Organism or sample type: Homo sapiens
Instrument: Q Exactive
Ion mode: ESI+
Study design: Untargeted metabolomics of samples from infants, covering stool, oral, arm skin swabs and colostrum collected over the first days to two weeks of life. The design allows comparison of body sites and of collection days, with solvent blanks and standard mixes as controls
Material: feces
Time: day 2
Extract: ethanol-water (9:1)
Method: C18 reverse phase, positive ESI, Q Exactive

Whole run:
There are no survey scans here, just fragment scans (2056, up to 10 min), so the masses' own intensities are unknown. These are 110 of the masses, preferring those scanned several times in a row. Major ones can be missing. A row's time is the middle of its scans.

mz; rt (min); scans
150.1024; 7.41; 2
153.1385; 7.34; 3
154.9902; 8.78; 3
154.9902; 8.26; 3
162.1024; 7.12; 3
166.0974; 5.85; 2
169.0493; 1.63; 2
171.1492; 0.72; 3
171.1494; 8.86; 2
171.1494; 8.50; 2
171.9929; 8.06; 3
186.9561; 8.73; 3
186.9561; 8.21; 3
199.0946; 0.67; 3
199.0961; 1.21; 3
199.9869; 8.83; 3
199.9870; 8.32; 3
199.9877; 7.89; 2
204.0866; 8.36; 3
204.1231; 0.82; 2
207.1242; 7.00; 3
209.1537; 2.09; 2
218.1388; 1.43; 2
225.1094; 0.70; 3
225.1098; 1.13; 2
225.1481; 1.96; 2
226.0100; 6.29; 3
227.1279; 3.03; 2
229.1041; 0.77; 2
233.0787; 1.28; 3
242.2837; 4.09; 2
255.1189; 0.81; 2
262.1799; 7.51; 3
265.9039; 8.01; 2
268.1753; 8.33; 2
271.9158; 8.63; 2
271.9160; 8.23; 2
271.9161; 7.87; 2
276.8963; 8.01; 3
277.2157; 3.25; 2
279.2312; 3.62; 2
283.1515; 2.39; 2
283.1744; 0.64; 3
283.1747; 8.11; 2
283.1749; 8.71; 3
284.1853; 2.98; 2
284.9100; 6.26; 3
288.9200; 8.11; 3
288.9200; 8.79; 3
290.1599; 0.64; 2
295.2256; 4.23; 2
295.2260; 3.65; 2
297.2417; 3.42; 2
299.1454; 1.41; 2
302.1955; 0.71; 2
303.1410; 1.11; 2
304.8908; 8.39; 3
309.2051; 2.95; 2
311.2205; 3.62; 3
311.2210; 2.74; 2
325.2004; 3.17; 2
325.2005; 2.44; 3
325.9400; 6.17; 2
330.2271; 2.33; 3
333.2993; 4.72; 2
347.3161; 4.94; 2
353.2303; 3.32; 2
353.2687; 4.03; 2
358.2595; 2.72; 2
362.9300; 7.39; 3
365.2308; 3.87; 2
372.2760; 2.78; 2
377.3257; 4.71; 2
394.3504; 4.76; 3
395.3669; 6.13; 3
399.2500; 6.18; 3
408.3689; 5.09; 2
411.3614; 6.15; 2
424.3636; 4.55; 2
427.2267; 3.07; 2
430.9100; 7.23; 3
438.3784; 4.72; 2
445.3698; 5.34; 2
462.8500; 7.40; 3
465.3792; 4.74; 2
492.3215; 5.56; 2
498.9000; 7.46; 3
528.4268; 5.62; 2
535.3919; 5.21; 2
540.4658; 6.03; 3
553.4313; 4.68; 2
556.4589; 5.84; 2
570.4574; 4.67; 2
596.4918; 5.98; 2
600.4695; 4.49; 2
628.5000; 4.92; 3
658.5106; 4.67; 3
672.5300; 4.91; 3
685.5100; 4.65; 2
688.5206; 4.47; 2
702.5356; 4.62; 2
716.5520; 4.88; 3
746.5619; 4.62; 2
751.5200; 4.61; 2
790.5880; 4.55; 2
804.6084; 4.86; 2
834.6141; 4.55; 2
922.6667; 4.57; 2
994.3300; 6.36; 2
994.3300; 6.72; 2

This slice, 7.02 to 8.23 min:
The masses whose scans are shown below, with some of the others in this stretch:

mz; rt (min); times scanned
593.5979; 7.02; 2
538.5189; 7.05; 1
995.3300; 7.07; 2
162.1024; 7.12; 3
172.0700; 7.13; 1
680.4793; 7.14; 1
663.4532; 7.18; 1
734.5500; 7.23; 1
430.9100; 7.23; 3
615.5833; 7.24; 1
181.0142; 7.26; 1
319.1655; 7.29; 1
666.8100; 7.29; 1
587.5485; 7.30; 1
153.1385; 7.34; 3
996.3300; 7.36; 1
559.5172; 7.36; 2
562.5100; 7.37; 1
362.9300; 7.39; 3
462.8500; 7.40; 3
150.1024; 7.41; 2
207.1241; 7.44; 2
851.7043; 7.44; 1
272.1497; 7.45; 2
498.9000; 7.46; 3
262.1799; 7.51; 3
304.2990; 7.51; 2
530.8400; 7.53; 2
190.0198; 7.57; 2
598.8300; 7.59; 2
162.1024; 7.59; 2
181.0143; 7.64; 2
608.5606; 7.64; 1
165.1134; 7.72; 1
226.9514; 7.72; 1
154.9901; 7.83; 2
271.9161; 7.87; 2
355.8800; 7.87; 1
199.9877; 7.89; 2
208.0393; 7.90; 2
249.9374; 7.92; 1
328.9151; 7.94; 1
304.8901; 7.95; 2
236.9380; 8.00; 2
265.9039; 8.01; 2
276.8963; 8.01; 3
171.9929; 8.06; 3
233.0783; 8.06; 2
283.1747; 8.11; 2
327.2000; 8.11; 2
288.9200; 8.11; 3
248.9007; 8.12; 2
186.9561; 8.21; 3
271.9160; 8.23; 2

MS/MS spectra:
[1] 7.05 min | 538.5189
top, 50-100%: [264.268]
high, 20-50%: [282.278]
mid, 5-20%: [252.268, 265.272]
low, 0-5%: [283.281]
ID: [M+H]+ of Cer 18:1;O2/16:0, C34H67NO3 (rule-based lipid annotation). Double-bond positions are not determined.
Peaks:
- m/z 282.278 C18H36NO+
- m/z 264.268 C18H34N+
- m/z 252.268 C17H34N+

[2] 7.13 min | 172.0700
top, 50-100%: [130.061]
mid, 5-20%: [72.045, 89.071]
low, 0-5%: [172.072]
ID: Ion C6H10N3O3+, likely [M+H]+ of C6H9N3O3; structure open. (p = 0.91).
Peaks:
- m/z 172.072 C6H10N3O3+ precursor
- m/z 130.061 C4H8N3O2+ (C2H2O lost)
- m/z 89.071 C3H9N2O+ (C3HNO2 lost)
- m/z 72.045 C3H6NO+ (C3H4N2O2 lost)

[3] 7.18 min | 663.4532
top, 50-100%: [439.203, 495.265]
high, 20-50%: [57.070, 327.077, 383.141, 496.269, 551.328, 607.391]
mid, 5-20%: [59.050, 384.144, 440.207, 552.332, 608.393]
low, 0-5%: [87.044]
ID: Tris(2,4-di-tert-butylphenyl)phosphate, C42H63O4P, [M+H]+, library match (level 2). SMILES CC(C)(C)c1cc(C(C)(C)C)ccc1OP(=O)(Oc1ccc(C(C)(C)C)cc1C(C)(C)C)Oc1ccc(C(C)(C)C)cc1C(C)(C)C.
Peaks:
- m/z 607.391 C38H56O4P+ (C4H8 lost)
- m/z 551.328 C34H48O4P+ (C8H16 lost)
- m/z 495.265 C30H40O4P+ (C12H24 lost)
- m/z 439.203 C26H32O4P+
- m/z 383.141 C22H24O4P+
- m/z 327.077 C18H16O4P+

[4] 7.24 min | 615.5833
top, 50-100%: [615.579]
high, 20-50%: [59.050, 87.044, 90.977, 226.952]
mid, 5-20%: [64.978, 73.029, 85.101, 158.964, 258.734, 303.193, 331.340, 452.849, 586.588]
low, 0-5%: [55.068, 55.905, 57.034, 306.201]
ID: Reads as inorganic or metal-containing ion. (p = 0.80)

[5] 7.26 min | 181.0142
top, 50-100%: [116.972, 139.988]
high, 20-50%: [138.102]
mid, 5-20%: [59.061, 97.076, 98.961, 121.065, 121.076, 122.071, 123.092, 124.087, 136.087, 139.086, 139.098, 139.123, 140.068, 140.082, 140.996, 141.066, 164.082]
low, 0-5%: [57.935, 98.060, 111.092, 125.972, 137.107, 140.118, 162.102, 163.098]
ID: Likely nickel adduct ion: NiC6H9N3+. (p = 0.54)

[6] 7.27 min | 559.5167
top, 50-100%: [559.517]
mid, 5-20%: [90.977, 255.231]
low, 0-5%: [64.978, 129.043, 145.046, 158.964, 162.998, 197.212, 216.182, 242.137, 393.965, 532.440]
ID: Ion formula C34H68N2NaO2+; adduct and structure open. Another ion of the same compound would help confirm this.

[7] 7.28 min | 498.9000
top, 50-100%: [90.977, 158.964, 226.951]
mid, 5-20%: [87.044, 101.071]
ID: Reads as salt cluster ion. (p = 0.96)

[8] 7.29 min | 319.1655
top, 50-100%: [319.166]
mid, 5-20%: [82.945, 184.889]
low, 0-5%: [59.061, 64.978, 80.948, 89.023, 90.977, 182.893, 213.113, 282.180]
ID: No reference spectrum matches. No confident formula. Fragments with one fitting formula: 89.023 C3H5O3+, 59.061 C2H7N2+.

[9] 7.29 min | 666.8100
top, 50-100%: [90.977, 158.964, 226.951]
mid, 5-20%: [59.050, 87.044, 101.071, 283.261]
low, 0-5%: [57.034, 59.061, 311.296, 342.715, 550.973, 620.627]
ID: Reads as inorganic or metal-containing ion. (p = 0.80)

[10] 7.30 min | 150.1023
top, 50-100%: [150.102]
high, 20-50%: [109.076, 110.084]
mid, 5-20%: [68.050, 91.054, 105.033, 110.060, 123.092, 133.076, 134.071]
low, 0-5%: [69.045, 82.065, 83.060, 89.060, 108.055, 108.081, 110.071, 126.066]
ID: Ion formula C8H12N3+; adduct and structure open. (p = 1.00).
Peaks:
- m/z 150.102 C8H12N3+ precursor
- m/z 134.071 C7H8N3+ (CH4 lost)
- m/z 133.076 C8H9N2+ (NH3 lost)
- m/z 123.092 C7H11N2+ (HCN lost)
- m/z 110.071 C5H8N3+ (C3H4 lost)
- m/z 109.076 C6H9N2+ (C2H3N lost)
- m/z 108.081 C7H10N+ (CH2N2 lost)
- m/z 108.055 C5H6N3+ (C3H6 lost)
- m/z 91.054 C7H7+ (CH5N3 lost)
- m/z 83.060 C4H7N2+ (C4H5N lost)
- m/z 82.065 C5H8N+ (C3H4N2 lost)
- m/z 69.045 C3H5N2+ (C5H7N lost)
- m/z 68.050 C4H6N+ (C4H6N2 lost)

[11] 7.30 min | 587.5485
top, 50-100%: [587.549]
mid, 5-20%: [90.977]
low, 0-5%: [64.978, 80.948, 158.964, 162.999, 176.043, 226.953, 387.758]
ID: Reads as inorganic or metal-containing ion. (p = 0.80)

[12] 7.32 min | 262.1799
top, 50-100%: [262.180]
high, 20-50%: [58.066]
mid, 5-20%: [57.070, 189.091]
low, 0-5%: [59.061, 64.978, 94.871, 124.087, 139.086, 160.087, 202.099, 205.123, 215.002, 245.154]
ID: Ion formula C16H24NO2+; adduct and structure open. (p = 1.00).
Peaks:
- m/z 262.180 C16H24NO2+ precursor
- m/z 245.154 C16H21O2+ (NH3 lost)
- m/z 205.123 C13H17O2+ (C3H7N lost)
- m/z 189.091 C12H13O2+ (C4H11N lost)
- m/z 58.066 C3H8N+
- m/z 57.070 C4H9+

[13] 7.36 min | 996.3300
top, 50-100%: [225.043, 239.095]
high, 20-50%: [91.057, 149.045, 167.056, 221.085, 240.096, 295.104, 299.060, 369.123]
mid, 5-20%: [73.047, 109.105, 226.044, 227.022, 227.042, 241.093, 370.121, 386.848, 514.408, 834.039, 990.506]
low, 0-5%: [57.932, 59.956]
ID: Reads as siloxane background ion. (p = 0.95)

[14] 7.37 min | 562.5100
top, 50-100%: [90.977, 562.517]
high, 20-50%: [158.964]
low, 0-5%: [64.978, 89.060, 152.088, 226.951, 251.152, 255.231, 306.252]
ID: Reads as inorganic or metal-containing ion. (p = 0.80)

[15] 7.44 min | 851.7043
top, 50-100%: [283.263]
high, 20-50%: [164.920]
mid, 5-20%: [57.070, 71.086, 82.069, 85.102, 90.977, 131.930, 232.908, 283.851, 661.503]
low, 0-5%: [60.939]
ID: Ion formula probably C53H96NaO6+.
Peaks:
- m/z 283.263 C18H35O2+
- m/z 85.102 C6H13+
- m/z 71.086 C5H11+
- m/z 57.070 C4H9+

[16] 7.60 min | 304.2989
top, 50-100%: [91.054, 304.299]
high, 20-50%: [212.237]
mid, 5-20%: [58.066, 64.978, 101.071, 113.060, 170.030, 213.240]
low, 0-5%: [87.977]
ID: [M]+ of C21H38N: Benzododecinium, CCCCCCCCCCCC[N+](C)(C)Cc1ccccc1, or an isomer much like it. (p = 0.95).
Peaks:
- m/z 304.299 C21H38N+ precursor
- m/z 212.237 C14H30N+ (C7H8 lost)
- m/z 91.054 C7H7+
- m/z 58.066 C3H8N+

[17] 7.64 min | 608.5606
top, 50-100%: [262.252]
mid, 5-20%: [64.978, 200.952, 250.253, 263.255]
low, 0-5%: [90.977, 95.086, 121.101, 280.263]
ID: A weak lead: Cer 38:2;O3, C38H73NO4, [M+H]+. (p = 0.87).
Peaks:
- m/z 280.263 C18H34NO+
- m/z 262.252 C18H32N+
- m/z 250.253 C17H32N+
- m/z 121.101 C9H13+
- m/z 95.086 C7H11+

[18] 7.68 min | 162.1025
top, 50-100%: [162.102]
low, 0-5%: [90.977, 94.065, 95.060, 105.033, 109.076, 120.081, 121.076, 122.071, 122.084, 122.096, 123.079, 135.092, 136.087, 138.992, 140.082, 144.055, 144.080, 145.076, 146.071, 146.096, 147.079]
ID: Ion formula C9H12N3+; adduct and structure open. (p = 0.96).
Peaks:
- m/z 162.102 C9H12N3+ precursor
- m/z 147.079 C8H9N3+•
- m/z 146.071 C8H8N3+ (CH4 lost)
- m/z 145.076 C9H9N2+ (NH3 lost)
- m/z 136.087 C7H10N3+ (C2H2 lost)
- m/z 135.092 C8H11N2+ (HCN lost)
- m/z 123.079 C6H9N3+•
- m/z 122.096 C8H12N+ (CN2 lost)
- m/z 122.084 C7H10N2+•
- m/z 122.071 C6H8N3+ (C3H4 lost)
- m/z 121.076 C7H9N2+ (C2H3N lost)
- m/z 120.081 C8H10N+ (CH2N2 lost)
- m/z 109.076 C6H9N2+ (C3H3N lost)
- m/z 95.060 C5H7N2+ (C4H5N lost)
- m/z 94.065 C6H8N+ (C3H4N2 lost)

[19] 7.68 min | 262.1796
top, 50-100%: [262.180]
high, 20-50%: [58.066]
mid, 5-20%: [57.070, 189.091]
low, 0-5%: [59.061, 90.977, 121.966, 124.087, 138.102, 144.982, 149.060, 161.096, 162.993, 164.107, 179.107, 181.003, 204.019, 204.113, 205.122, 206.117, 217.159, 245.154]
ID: Ion formula C16H24NO2+; adduct and structure open. (p = 1.00).
Peaks:
- m/z 262.180 C16H24NO2+ precursor
- m/z 245.154 C16H21O2+ (NH3 lost)
- m/z 217.159 C15H21O+ (CH3NO lost)
- m/z 206.117 C12H16NO2+ (C4H8 lost)
- m/z 205.122 C13H17O2+ (C3H7N lost)
- m/z 189.091 C12H13O2+ (C4H11N lost)
- m/z 179.107 C11H15O2+ (C5H9N lost)
- m/z 164.107 C10H14NO+ (C6H10O lost)
- m/z 161.096 C11H13O+ (C5H11NO lost)
- m/z 149.060 C9H9O2+ (C7H15N lost)
- m/z 58.066 C3H8N+
- m/z 57.070 C4H9+

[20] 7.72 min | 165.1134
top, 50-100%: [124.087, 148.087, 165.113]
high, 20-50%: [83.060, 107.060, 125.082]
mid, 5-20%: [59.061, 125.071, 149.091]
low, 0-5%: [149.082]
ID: Ion formula C8H13N4+; adduct and structure open. (p = 1.00).
Peaks:
- m/z 165.113 C8H13N4+ precursor
- m/z 149.082 C7H9N4+ (CH4 lost)
- m/z 148.087 C8H10N3+ (NH3 lost)
- m/z 125.082 C5H9N4+ (C3H4 lost)
- m/z 124.087 C6H10N3+ (C2H3N lost)
- m/z 107.060 C6H7N2+ (C2H6N2 lost)
- m/z 83.060 C4H7N2+ (C4H6N2 lost)
- m/z 59.061 C2H7N2+ (C6H6N2 lost)

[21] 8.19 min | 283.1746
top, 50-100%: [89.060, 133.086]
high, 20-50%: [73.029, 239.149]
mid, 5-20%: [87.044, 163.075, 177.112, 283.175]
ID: [M+H]+ of C12H26O7. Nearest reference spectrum Hexaethylene glycol, OCCOCCOCCOCCOCCOCCO; the fit is partial, so an isomer is as likely.
Peaks:
- m/z 283.175 C12H27O7+ precursor
- m/z 239.149 C10H23O6+ (C2H4O lost)
- m/z 177.112 C8H17O4+ (C4H10O3 lost)
- m/z 133.086 C6H13O3+ (C6H14O4 lost)
- m/z 89.060 C4H9O2+ (C8H18O5 lost)
- m/z 87.044 C4H7O2+

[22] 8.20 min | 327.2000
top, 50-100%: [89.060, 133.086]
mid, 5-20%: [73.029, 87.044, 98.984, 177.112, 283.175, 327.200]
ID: [M+H]+ of C14H30O8: heptaethylene glycol, OCCOCCOCCOCCOCCOCCOCCO, or an isomer much like it. (p = 0.96). Class: Organooxygen compounds.
Chance of each structure for C14H30O8 [M+H]+:
- 50% heptaethylene glycol, OCCOCCOCCOCCOCCOCCOCCO
- 50% something else
Peaks:
- m/z 327.200 C14H31O8+ precursor
- m/z 283.175 C12H27O7+ (C2H4O lost)
- m/z 177.112 C8H17O4+ (C6H14O4 lost)
- m/z 133.086 C6H13O3+ (C8H18O5 lost)
- m/z 89.060 C4H9O2+
- m/z 87.044 C4H7O2+
- m/z 73.029 C3H5O2+

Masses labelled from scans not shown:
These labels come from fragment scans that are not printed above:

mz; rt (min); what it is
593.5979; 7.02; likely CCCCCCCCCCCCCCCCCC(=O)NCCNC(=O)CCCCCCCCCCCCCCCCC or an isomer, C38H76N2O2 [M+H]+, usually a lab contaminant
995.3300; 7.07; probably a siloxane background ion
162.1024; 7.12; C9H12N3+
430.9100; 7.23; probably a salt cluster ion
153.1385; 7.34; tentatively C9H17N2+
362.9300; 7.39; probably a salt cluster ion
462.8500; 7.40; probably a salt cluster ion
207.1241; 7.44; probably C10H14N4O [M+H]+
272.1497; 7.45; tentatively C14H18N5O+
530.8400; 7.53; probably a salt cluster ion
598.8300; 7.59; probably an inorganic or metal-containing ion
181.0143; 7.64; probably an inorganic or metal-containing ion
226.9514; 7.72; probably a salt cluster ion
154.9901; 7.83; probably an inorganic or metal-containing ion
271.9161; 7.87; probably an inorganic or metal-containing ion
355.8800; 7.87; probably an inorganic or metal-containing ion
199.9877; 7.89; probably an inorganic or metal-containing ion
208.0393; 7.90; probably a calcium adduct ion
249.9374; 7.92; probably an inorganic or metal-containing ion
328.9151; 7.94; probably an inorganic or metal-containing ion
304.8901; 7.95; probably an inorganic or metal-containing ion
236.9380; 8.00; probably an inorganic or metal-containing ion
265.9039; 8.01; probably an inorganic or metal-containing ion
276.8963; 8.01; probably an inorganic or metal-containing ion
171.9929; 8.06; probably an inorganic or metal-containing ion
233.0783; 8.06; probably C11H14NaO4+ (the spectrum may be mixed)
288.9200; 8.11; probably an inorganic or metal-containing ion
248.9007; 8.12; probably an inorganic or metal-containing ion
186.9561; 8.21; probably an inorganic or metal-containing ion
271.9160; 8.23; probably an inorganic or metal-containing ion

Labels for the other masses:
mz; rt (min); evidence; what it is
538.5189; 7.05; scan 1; Cer 18:1;O2/16:0, C34H67NO3 [M+H]+
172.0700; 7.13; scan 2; probably C6H9N3O3 [M+H]+
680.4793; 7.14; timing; probably [M+NH4]+ of the molecule that gives 663.4532 (putatively Tris(2,4-di-tert-butylphenyl)phosphate), usually a lab contaminant
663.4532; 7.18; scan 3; putatively Tris(2,4-di-tert-butylphenyl)phosphate, C42H63O4P [M+H]+, usually a lab contaminant
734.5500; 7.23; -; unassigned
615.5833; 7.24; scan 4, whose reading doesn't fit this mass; unassigned
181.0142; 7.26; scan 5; probably a nickel adduct ion
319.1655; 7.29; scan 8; unassigned
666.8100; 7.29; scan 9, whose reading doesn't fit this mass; unassigned
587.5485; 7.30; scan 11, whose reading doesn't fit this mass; unassigned
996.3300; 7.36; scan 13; probably a siloxane background ion
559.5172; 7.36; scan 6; probably C34H68N2NaO2+
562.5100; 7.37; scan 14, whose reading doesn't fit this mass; unassigned
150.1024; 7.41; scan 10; C8H12N3+
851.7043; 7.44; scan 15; tentatively C53H96NaO6+
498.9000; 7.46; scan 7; probably a salt cluster ion
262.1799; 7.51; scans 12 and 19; C16H24NO2+
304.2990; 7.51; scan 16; Benzododecinium or an isomer, C21H38N [M]+, usually a lab contaminant
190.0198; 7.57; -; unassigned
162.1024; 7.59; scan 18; C9H12N3+
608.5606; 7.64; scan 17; tentatively Cer 38:2;O3, C38H73NO4 [M+H]+
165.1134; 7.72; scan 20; C8H13N4+
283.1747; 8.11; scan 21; tentatively Hexaethylene glycol or an isomer, C12H26O7 [M+H]+, usually a lab contaminant
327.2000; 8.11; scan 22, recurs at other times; heptaethylene glycol or an isomer, C14H30O8 [M+H]+, usually a lab contaminant (perhaps background, or a peak's tail)

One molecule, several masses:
- At 7.18 min, 2 masses probably come from one molecule, putatively Tris(2,4-di-tert-butylphenyl)phosphate (C42H63O4P), usually a lab contaminant: 663.4532 [M+H]+ and 680.4793 [M+NH4]+.